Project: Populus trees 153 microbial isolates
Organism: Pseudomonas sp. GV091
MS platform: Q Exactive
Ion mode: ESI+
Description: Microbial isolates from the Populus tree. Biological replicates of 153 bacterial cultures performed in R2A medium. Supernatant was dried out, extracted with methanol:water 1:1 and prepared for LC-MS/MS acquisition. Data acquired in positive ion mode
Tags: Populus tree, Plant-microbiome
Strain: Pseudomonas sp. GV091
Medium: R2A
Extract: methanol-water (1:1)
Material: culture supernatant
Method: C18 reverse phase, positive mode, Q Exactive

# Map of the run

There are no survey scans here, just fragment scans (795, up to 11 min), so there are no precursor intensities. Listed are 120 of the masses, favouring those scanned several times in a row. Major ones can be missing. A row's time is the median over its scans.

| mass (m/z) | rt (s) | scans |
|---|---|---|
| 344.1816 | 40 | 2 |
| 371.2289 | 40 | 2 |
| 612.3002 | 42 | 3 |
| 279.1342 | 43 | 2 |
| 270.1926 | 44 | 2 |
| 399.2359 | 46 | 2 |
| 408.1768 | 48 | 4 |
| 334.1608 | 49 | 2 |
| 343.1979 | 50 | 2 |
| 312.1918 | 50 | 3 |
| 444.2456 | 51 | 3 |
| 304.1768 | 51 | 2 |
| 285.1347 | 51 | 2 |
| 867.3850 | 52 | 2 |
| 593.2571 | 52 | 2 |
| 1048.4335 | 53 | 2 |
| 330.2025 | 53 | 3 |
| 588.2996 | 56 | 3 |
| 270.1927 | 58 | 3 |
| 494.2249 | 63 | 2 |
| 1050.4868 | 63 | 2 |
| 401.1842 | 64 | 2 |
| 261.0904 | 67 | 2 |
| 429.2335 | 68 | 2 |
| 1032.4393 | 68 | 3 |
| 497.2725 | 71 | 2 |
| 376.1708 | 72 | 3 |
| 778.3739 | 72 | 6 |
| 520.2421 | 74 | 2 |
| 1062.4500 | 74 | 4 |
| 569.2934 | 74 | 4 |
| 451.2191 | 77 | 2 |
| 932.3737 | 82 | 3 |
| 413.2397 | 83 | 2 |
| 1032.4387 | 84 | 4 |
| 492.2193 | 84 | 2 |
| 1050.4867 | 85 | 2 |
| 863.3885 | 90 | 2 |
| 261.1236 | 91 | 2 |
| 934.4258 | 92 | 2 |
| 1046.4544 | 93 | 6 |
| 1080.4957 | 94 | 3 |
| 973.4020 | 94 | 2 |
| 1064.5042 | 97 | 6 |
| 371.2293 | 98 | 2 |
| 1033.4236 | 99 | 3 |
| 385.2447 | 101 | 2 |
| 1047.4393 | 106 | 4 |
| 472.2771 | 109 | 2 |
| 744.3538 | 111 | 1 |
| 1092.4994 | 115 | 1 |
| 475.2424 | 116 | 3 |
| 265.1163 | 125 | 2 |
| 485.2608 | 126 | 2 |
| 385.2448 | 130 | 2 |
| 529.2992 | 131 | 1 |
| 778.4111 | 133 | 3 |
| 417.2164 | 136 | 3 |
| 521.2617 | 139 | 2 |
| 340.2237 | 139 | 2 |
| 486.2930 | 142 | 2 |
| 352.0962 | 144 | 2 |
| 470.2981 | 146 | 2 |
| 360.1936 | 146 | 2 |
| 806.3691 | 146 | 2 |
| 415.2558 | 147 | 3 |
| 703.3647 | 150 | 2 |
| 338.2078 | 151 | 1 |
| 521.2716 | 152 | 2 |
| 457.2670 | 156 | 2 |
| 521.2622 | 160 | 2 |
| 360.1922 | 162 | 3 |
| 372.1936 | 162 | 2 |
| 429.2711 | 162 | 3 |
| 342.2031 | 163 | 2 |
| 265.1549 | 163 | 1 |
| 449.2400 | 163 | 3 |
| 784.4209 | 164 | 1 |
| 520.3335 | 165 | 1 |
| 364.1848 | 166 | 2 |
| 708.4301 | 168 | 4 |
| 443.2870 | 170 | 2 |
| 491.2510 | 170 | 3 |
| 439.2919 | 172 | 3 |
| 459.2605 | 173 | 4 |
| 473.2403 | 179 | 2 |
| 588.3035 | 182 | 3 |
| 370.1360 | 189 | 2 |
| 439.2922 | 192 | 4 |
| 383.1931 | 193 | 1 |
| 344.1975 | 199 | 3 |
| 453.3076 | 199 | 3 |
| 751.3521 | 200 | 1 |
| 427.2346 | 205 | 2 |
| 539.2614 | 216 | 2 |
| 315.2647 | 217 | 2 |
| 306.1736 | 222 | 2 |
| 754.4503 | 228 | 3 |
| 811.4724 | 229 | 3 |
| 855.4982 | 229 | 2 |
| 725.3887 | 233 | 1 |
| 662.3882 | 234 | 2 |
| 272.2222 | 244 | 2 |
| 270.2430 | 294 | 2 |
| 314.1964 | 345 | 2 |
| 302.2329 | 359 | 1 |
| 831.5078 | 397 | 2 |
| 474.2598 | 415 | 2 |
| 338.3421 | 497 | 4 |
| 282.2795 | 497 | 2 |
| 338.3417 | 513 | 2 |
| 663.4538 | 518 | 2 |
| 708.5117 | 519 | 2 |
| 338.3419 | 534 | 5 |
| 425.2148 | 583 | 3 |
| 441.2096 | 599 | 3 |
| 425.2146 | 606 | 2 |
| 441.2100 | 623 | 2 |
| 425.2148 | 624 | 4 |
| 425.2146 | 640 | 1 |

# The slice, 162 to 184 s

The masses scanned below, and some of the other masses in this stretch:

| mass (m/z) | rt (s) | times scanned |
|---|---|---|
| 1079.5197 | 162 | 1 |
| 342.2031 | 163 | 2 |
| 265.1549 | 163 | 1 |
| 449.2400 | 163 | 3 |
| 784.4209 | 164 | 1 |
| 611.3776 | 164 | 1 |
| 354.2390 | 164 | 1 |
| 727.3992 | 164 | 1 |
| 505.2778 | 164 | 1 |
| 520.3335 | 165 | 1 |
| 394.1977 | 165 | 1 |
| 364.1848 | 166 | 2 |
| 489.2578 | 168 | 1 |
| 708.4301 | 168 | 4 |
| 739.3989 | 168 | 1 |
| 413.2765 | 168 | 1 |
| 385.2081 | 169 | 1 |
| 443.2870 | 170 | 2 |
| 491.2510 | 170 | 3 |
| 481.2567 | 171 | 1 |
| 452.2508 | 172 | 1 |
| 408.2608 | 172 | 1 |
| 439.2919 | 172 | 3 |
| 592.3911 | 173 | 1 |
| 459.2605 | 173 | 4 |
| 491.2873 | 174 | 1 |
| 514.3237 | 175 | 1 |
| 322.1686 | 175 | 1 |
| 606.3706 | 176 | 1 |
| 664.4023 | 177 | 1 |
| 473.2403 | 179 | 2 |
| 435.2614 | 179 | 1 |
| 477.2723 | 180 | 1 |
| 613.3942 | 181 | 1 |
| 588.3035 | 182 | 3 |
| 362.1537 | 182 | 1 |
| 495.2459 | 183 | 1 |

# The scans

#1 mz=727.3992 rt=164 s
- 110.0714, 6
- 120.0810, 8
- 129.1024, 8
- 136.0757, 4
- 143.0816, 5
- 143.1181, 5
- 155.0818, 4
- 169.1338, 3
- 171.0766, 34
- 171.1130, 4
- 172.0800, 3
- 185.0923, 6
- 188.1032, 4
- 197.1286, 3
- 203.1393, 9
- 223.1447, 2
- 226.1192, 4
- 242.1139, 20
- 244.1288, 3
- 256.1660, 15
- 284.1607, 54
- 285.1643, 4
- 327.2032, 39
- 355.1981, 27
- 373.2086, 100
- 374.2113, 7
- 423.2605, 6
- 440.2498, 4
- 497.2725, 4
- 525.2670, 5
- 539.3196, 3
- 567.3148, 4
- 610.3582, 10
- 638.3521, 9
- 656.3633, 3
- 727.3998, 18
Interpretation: Best ion formula, uncertain: C32H55N8O11+.
Peak formulas, by exact mass:
  110.0714 C5H8N3+
  120.0810 C8H10N+
  129.1024 C6H13N2O+
  136.0757 C8H10NO+
  143.0816 C6H11N2O2+
  143.1181 C7H15N2O+
  155.0818 C7H11N2O2+
  171.0766 C7H11N2O3+
  185.0923 C8H13N2O3+
  188.1032 C7H14N3O3+
  203.1393 C9H19N2O3+
  242.1139 C10H16N3O4+
  256.1660 C12H22N3O3+
  284.1607 C13H22N3O4+
  525.2670 C23H37N6O8+
  638.3521 C29H48N7O9+ loss of C3H7NO2
  727.3998 C32H55N8O11+ precursor

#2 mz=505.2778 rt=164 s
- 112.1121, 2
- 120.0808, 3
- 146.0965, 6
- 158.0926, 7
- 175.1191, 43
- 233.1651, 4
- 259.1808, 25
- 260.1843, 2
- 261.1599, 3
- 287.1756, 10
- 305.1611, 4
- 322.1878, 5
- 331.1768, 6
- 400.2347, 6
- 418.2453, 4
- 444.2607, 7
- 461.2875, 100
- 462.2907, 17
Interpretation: Ion C24H37N6O6+, likely [M+H]+ of C24H36N6O6; structure open.
Peak formulas, by exact mass:
  146.0965 C10H12N+
  158.0926 C6H12N3O2+
  175.1191 C6H15N4O2+
  233.1651 C14H21N2O+
  259.1808 C16H23N2O+
  287.1756 C17H23N2O2+
  322.1878 C15H24N5O3+
  331.1768 C17H23N4O3+
  400.2347 C21H30N5O3+
  418.2453 C21H32N5O4+ loss of C3H5NO2
  444.2607 C23H34N5O4+ loss of CH3NO2
  461.2875 C23H37N6O4+ loss of CO2

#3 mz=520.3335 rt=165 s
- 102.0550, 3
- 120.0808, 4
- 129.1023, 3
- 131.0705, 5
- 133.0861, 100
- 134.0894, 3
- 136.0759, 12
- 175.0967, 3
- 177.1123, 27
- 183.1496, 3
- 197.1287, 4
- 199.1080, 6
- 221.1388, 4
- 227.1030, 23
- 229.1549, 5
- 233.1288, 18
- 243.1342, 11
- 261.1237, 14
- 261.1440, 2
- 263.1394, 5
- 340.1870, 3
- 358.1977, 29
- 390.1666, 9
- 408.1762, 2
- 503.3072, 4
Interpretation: [M+NH4]+ of C22H46O12; probably undecaethylene glycol, OCCOCCOCCOCCOCCOCCOCCOCCOCCOCCOCCO or a near isomer. Class: Organooxygen compounds.
Peak formulas, by exact mass:
  131.0705 C6H11O3+
  133.0861 C6H13O3+
  177.1123 C8H17O4+
Candidates for C22H46O12 [M+NH4]+, with the chance of each:
  undecaethylene glycol, OCCOCCOCCOCCOCCOCCOCCOCCOCCOCCOCCO, p=0.39
  not listed, p=0.61

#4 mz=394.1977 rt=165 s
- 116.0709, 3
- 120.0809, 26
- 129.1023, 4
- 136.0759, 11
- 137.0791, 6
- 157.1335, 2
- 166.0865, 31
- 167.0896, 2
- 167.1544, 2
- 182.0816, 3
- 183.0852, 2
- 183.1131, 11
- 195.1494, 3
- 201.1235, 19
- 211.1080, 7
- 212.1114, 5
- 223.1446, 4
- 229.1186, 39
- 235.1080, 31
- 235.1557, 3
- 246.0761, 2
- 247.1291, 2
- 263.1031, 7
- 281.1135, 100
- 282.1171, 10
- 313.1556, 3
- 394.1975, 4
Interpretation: [M+H]+ of C19H27N3O6; a weak lead is Leu-Asp-Phe, CC(C)CC(N)C(=O)NC(CC(=O)O)C(=O)NC(Cc1ccccc1)C(=O)O or something close to it.
Peak formulas, by exact mass:
  120.0809 C8H10N+
  136.0759 C8H10NO+
  166.0865 C9H12NO2+
  183.1131 C9H15N2O2+
  201.1235 C9H17N2O3+
  211.1080 C10H15N2O3+
  223.1446 C12H19N2O2+
  229.1186 C10H17N2O4+
  235.1080 C12H15N2O3+
  263.1031 C13H15N2O4+
  281.1135 C13H17N2O5+
  394.1975 C19H28N3O6+ precursor

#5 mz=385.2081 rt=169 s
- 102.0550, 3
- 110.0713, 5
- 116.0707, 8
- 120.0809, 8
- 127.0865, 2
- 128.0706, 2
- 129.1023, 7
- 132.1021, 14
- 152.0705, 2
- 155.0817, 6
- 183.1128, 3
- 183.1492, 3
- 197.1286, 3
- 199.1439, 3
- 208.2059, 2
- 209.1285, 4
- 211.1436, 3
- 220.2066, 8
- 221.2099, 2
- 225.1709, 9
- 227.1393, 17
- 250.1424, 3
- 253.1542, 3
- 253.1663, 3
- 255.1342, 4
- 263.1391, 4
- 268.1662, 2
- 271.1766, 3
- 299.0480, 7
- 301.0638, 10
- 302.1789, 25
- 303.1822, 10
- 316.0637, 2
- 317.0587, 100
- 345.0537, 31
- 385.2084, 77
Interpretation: Small ions: 155.0817 C7H11N2O2+, 132.1021 C6H14NO2+, 129.1023 C6H13N2O+, 120.0809 C8H10N+, 116.0707 C5H10NO2+.

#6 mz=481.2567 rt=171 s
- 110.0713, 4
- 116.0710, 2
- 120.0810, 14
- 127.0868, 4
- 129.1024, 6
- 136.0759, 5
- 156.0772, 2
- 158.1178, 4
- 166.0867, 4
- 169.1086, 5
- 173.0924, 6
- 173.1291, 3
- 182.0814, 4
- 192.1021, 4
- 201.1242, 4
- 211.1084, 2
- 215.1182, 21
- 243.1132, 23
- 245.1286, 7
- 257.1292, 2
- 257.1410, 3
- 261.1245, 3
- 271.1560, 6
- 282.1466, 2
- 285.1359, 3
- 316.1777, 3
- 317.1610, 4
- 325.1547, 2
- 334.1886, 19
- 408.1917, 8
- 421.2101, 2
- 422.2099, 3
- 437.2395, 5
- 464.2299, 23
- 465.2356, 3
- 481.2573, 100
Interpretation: Best ion formula, uncertain: C25H33N6O4+.
Peak formulas, by exact mass:
  110.0713 C5H8N3+
  116.0710 C5H10NO2+
  120.0810 C8H10N+
  127.0868 C6H11N2O+
  129.1024 C6H13N2O+
  136.0759 C8H10NO+
  156.0772 C6H10N3O2+
  158.1178 C8H16NO2+
  166.0867 C9H12NO2+
  169.1086 C7H13N4O+
  173.0924 C7H13N2O3+
  173.1291 C8H17N2O2+
  182.0814 C9H12NO3+
  192.1021 C11H14NO2+
  201.1242 C9H17N2O3+
  211.1084 C10H15N2O3+
  215.1182 C13H15N2O+
  243.1132 C14H15N2O2+
  245.1286 C14H17N2O2+
  257.1292 C15H17N2O2+
  261.1245 C14H17N2O3+
  271.1560 C15H19N4O+
  285.1359 C15H17N4O2+
  316.1777 C16H22N5O2+
  317.1610 C16H21N4O3+
  325.1547 C19H21N2O3+
  334.1886 C16H24N5O3+
  408.1917 C23H26N3O4+ loss of C2H7N3
  421.2101 C23H27N5O3+•
  464.2299 C25H30N5O4+ loss of NH3
  481.2573 C25H33N6O4+ precursor

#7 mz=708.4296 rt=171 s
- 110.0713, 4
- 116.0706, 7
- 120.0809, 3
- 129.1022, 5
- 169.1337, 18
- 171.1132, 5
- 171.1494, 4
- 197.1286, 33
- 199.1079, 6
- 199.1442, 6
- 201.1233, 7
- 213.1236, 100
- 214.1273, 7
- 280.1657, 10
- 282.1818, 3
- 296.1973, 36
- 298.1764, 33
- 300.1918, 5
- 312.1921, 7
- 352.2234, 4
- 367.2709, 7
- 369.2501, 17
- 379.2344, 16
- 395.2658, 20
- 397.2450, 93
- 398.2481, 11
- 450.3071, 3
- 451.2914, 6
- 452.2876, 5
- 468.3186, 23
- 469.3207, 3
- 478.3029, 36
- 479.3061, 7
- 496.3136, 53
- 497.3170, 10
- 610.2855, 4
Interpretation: [M+H]+ of C34H57N7O9; probably CC(C)C(NC(=O)C(NC(=O)C1CCCN1C(=O)C(N)C(C)O)C(C)C)C(=O)NC(C(=O)N1CCCC1C(=O)N1CCCC1C(=O)O)C(C)C or a near isomer. Class: Polypeptides.
Peak formulas, by exact mass:
  116.0706 C5H10NO2+
  129.1022 C6H13N2O+
  169.1337 C9H17N2O+
  171.1132 C8H15N2O2+
  197.1286 C10H17N2O2+
  199.1079 C9H15N2O3+
  199.1442 C10H19N2O2+
  201.1233 C9H17N2O3+
  213.1236 C10H17N2O3+
  280.1657 C14H22N3O3+
  296.1973 C15H26N3O3+
  298.1764 C14H24N3O4+
  300.1918 C14H26N3O4+
  312.1921 C15H26N3O4+
  352.2234 C18H30N3O4+
  496.3136 C24H42N5O6+

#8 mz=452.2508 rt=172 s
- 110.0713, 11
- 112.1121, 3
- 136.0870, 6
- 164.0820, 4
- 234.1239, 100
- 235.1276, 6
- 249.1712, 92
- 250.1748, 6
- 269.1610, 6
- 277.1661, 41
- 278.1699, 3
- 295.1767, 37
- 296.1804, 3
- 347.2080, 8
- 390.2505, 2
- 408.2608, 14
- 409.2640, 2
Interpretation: Best ion formula, uncertain: C21H34N5O6+.
Peak formulas, by exact mass:
  110.0713 C5H8N3+
  136.0870 C7H10N3+
  164.0820 C8H10N3O+
  234.1239 C12H16N3O2+
  249.1712 C13H21N4O+
  269.1610 C12H21N4O3+
  277.1661 C14H21N4O2+
  295.1767 C14H23N4O3+
  347.2080 C18H27N4O3+
  408.2608 C20H34N5O4+ loss of CO2

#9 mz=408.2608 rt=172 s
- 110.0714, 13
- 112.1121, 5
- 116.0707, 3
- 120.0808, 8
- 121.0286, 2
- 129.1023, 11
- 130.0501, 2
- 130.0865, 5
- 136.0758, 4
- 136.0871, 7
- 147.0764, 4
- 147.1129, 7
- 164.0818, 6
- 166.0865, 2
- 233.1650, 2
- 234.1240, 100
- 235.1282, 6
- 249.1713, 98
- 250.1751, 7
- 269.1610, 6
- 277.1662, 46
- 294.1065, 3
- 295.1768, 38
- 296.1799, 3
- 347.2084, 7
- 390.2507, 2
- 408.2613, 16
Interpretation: Ion C20H34N5O4+, likely [M+H]+ of C20H33N5O4; structure open.
Peak formulas, by exact mass:
  110.0714 C5H8N3+
  112.1121 C7H14N+
  120.0808 C8H10N+
  129.1023 C6H13N2O+
  130.0865 C6H12NO2+
  136.0871 C7H10N3+
  147.1129 C6H15N2O2+
  164.0818 C8H10N3O+
  234.1240 C12H16N3O2+
  249.1713 C13H21N4O+
  269.1610 C12H21N4O3+
  277.1662 C14H21N4O2+
  295.1768 C14H23N4O3+
  347.2084 C18H27N4O3+ loss of C2H7NO
  408.2613 C20H34N5O4+ precursor

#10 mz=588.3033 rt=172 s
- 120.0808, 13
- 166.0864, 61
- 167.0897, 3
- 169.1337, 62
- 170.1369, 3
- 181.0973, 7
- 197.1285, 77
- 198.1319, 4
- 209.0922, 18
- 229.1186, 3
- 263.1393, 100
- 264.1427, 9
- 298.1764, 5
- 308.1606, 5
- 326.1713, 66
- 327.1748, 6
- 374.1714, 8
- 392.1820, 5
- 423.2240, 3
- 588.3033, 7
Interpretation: [M+H]+ of C29H41N5O8; probably CC(C)C(NC(=O)C1CCCN1)C(=O)NC(CCC(=O)O)C(=O)N1CCCC1C(=O)NC(Cc1ccccc1)C(=O)O or a near isomer. Class: Polypeptides.
Peak formulas, by exact mass:
  120.0808 C8H10N+
  166.0864 C9H12NO2+
  169.1337 C9H17N2O+
  181.0973 C9H13N2O2+
  197.1285 C10H17N2O2+
  209.0922 C10H13N2O3+
  263.1393 C14H19N2O3+
  298.1764 C14H24N3O4+
  308.1606 C15H22N3O4+
  326.1713 C15H24N3O5+
  374.1714 C19H24N3O5+
  392.1820 C19H26N3O6+
  588.3033 C29H42N5O8+ precursor

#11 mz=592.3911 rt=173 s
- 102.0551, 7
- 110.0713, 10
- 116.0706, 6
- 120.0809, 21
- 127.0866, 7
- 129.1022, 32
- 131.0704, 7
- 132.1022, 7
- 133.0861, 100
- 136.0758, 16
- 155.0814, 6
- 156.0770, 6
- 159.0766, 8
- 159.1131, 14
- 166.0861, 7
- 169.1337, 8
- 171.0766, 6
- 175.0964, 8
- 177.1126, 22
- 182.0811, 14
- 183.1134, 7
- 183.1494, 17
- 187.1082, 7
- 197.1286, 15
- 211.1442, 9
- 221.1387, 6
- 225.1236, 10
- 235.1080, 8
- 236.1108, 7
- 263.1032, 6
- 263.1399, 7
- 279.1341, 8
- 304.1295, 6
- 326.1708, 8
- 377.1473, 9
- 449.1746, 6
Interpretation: Best ion formula, uncertain: C26H58NO13+. A better scan would help confirm this.
Peak formulas, by exact mass:
  131.0704 C6H11O3+
  133.0861 C6H13O3+
  166.0861 C9H12NO2+
  175.0964 C8H15O4+
  177.1126 C8H17O4+
  182.0811 C9H12NO3+
  221.1387 C10H21O5+

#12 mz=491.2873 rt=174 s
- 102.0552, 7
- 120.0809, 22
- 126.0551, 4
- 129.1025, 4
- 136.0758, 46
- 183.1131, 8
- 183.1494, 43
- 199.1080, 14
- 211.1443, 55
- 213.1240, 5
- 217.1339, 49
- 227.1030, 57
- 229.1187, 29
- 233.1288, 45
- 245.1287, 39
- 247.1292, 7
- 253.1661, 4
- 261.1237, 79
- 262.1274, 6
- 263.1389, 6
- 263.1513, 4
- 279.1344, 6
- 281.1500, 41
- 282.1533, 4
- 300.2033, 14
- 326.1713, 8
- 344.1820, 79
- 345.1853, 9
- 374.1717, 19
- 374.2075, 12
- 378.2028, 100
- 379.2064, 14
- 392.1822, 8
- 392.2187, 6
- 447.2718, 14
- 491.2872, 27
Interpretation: Ion C25H39N4O6+, likely [M+H]+ of C25H38N4O6; structure open.
Peak formulas, by exact mass:
  102.0552 C4H8NO2+
  120.0809 C8H10N+
  126.0551 C6H8NO2+
  129.1025 C6H13N2O+
  136.0758 C8H10NO+
  183.1131 C9H15N2O2+
  183.1494 C10H19N2O+
  199.1080 C9H15N2O3+
  211.1443 C11H19N2O2+
  213.1240 C10H17N2O3+
  217.1339 C13H17N2O+
  227.1030 C10H15N2O4+
  229.1187 C10H17N2O4+
  233.1288 C13H17N2O2+
  245.1287 C14H17N2O2+
  247.1292 C10H19N2O5+
  253.1661 C12H21N4O2+
  261.1237 C14H17N2O3+
  263.1389 C14H19N2O3+
  263.1513 C13H19N4O2+
  279.1344 C14H19N2O4+
  281.1500 C14H21N2O4+
  326.1713 C15H24N3O5+
  344.1820 C15H26N3O6+
  374.1717 C19H24N3O5+
  374.2075 C20H28N3O4+
  378.2028 C19H28N3O5+
  392.1822 C19H26N3O6+ loss of C6H13N
  392.2187 C20H30N3O5+ loss of C5H9NO
  447.2718 C24H37N3O5+•
  491.2872 C25H39N4O6+ precursor

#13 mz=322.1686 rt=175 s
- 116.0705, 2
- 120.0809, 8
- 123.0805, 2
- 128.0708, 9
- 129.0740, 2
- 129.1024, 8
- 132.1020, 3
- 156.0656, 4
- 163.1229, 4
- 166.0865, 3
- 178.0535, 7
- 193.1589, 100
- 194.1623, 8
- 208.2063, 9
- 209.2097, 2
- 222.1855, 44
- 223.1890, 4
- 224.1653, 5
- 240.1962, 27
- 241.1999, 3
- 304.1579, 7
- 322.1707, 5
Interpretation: Candidate ion formulas, none certain: C14H28NO5S+ 0.88. The first would be C14H27NO5S as [M+H]+. Assuming C14H28NO5S+: fragments: 304.1579 C14H26NO4S+, 240.1962 C14H26NO2+, 224.1653 C13H22NO2+, 222.1855 C14H24NO+, 193.1589 C13H21O+, 178.0535 C6H12NO3S+, 156.0656 C7H10NO3+, 128.0708 C6H10NO2+, 120.0809 C8H10N+.

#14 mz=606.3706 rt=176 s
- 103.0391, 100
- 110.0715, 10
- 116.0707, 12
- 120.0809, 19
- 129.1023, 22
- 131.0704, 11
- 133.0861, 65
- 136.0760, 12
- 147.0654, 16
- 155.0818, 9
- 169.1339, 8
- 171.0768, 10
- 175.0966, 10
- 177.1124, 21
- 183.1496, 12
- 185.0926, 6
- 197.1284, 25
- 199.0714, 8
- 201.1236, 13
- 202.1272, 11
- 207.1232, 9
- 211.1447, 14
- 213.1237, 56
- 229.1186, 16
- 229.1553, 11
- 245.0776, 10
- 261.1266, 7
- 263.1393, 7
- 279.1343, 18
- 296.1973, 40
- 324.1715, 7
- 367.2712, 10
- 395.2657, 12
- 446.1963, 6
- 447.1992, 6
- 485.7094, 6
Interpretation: Best ion formula, uncertain: C26H56NO14+. The call may need more than this one scan.
Peak formulas, by exact mass:
  103.0391 C4H7O3+
  131.0704 C6H11O3+
  133.0861 C6H13O3+
  147.0654 C6H11O4+
  175.0966 C8H15O4+
  177.1124 C8H17O4+
  207.1232 C9H19O5+
  261.1266 C19H17O+
  395.2657 C19H39O8+
Candidates for C26H52O14 [M+NH4]+, with the chance of each:
  COC(=O)CCOCCOCCOCCOCCOCCOCCOCCOCCOCCOCCOCCO, p=0.29
  not listed, p=0.71

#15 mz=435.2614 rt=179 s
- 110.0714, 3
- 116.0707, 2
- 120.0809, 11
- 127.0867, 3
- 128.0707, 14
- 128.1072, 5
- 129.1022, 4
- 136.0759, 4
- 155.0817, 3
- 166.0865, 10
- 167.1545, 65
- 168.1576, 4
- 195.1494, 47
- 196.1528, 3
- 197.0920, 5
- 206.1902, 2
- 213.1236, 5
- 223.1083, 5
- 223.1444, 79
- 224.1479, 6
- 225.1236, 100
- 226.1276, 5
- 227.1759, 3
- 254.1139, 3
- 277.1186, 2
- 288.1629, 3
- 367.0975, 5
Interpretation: Ion C22H35N4O5+, likely [M+H]+ of C22H34N4O5; structure open.
Peak formulas, by exact mass:
  120.0809 C8H10N+
  128.0707 C6H10NO2+
  128.1072 C7H14NO+
  136.0759 C8H10NO+
  166.0865 C9H12NO2+
  167.1545 C10H19N2+
  195.1494 C11H19N2O+
  197.0920 C9H13N2O3+
  213.1236 C10H17N2O3+
  223.1083 C11H15N2O3+
  223.1444 C12H19N2O2+
  225.1236 C11H17N2O3+

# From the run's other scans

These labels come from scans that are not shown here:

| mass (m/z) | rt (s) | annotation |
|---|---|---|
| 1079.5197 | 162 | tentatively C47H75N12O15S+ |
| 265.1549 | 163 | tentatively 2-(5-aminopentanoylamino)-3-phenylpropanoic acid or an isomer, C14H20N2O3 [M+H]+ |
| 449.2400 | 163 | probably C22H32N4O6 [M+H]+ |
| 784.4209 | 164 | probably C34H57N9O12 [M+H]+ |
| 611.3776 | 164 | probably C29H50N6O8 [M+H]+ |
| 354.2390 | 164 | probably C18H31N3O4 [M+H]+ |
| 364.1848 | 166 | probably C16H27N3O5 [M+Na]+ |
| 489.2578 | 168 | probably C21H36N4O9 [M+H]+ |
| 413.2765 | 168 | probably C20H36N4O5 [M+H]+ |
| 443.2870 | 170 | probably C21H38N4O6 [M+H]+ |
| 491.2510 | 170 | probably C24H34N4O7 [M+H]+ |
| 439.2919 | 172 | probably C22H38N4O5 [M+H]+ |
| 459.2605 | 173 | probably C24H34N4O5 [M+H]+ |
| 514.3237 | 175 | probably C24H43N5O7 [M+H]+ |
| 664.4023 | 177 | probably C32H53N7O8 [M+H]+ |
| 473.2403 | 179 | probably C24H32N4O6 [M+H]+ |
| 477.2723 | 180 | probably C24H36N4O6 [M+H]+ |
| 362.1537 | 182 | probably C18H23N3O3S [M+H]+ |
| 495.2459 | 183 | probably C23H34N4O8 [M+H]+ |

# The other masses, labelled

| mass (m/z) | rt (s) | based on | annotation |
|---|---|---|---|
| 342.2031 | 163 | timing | probably [M+H]+ of the molecule that gives 364.1848 (C16H27N3O5) |
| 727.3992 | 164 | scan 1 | tentatively C32H55N8O11+ |
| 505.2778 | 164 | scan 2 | probably C24H36N6O6 [M+H]+ |
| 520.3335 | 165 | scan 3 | likely undecaethylene glycol or an isomer, C22H46O12 [M+NH4]+, usually a lab contaminant |
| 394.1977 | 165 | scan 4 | tentatively Leu-Asp-Phe or an isomer, C19H27N3O6 [M+H]+ |
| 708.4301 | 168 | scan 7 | likely CC(C)C(NC(=O)C(NC(=O)C1CCCN1C(=O)C(N)C(C)O)C(C)C)C(=O)NC(C(=O)N1CCCC1C(=O)N1CCCC1C(=O)O)C(C)C or an isomer, C34H57N7O9 [M+H]+ |
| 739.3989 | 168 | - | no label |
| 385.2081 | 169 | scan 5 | no label |
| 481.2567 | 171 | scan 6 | tentatively C25H33N6O4+ |
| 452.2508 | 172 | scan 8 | tentatively C21H34N5O6+ |
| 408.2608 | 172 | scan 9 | probably C20H33N5O4 [M+H]+ |
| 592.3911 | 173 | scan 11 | tentatively C26H58NO13+ |
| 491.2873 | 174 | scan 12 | probably C25H38N4O6 [M+H]+ |
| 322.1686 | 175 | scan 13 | no label |
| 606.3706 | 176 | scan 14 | tentatively C26H56NO14+ |
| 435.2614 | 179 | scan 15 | probably C22H34N4O5 [M+H]+ |
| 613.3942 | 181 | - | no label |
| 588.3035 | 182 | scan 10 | likely CC(C)C(NC(=O)C1CCCN1)C(=O)NC(CCC(=O)O)C(=O)N1CCCC1C(=O)NC(Cc1ccccc1)C(=O)O or an isomer, C29H41N5O8 [M+H]+ |

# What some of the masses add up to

- At 166 s, 2 masses probably come from one molecule, C16H27N3O5: 364.1848 [M+Na]+ and 342.2031 [M+H]+.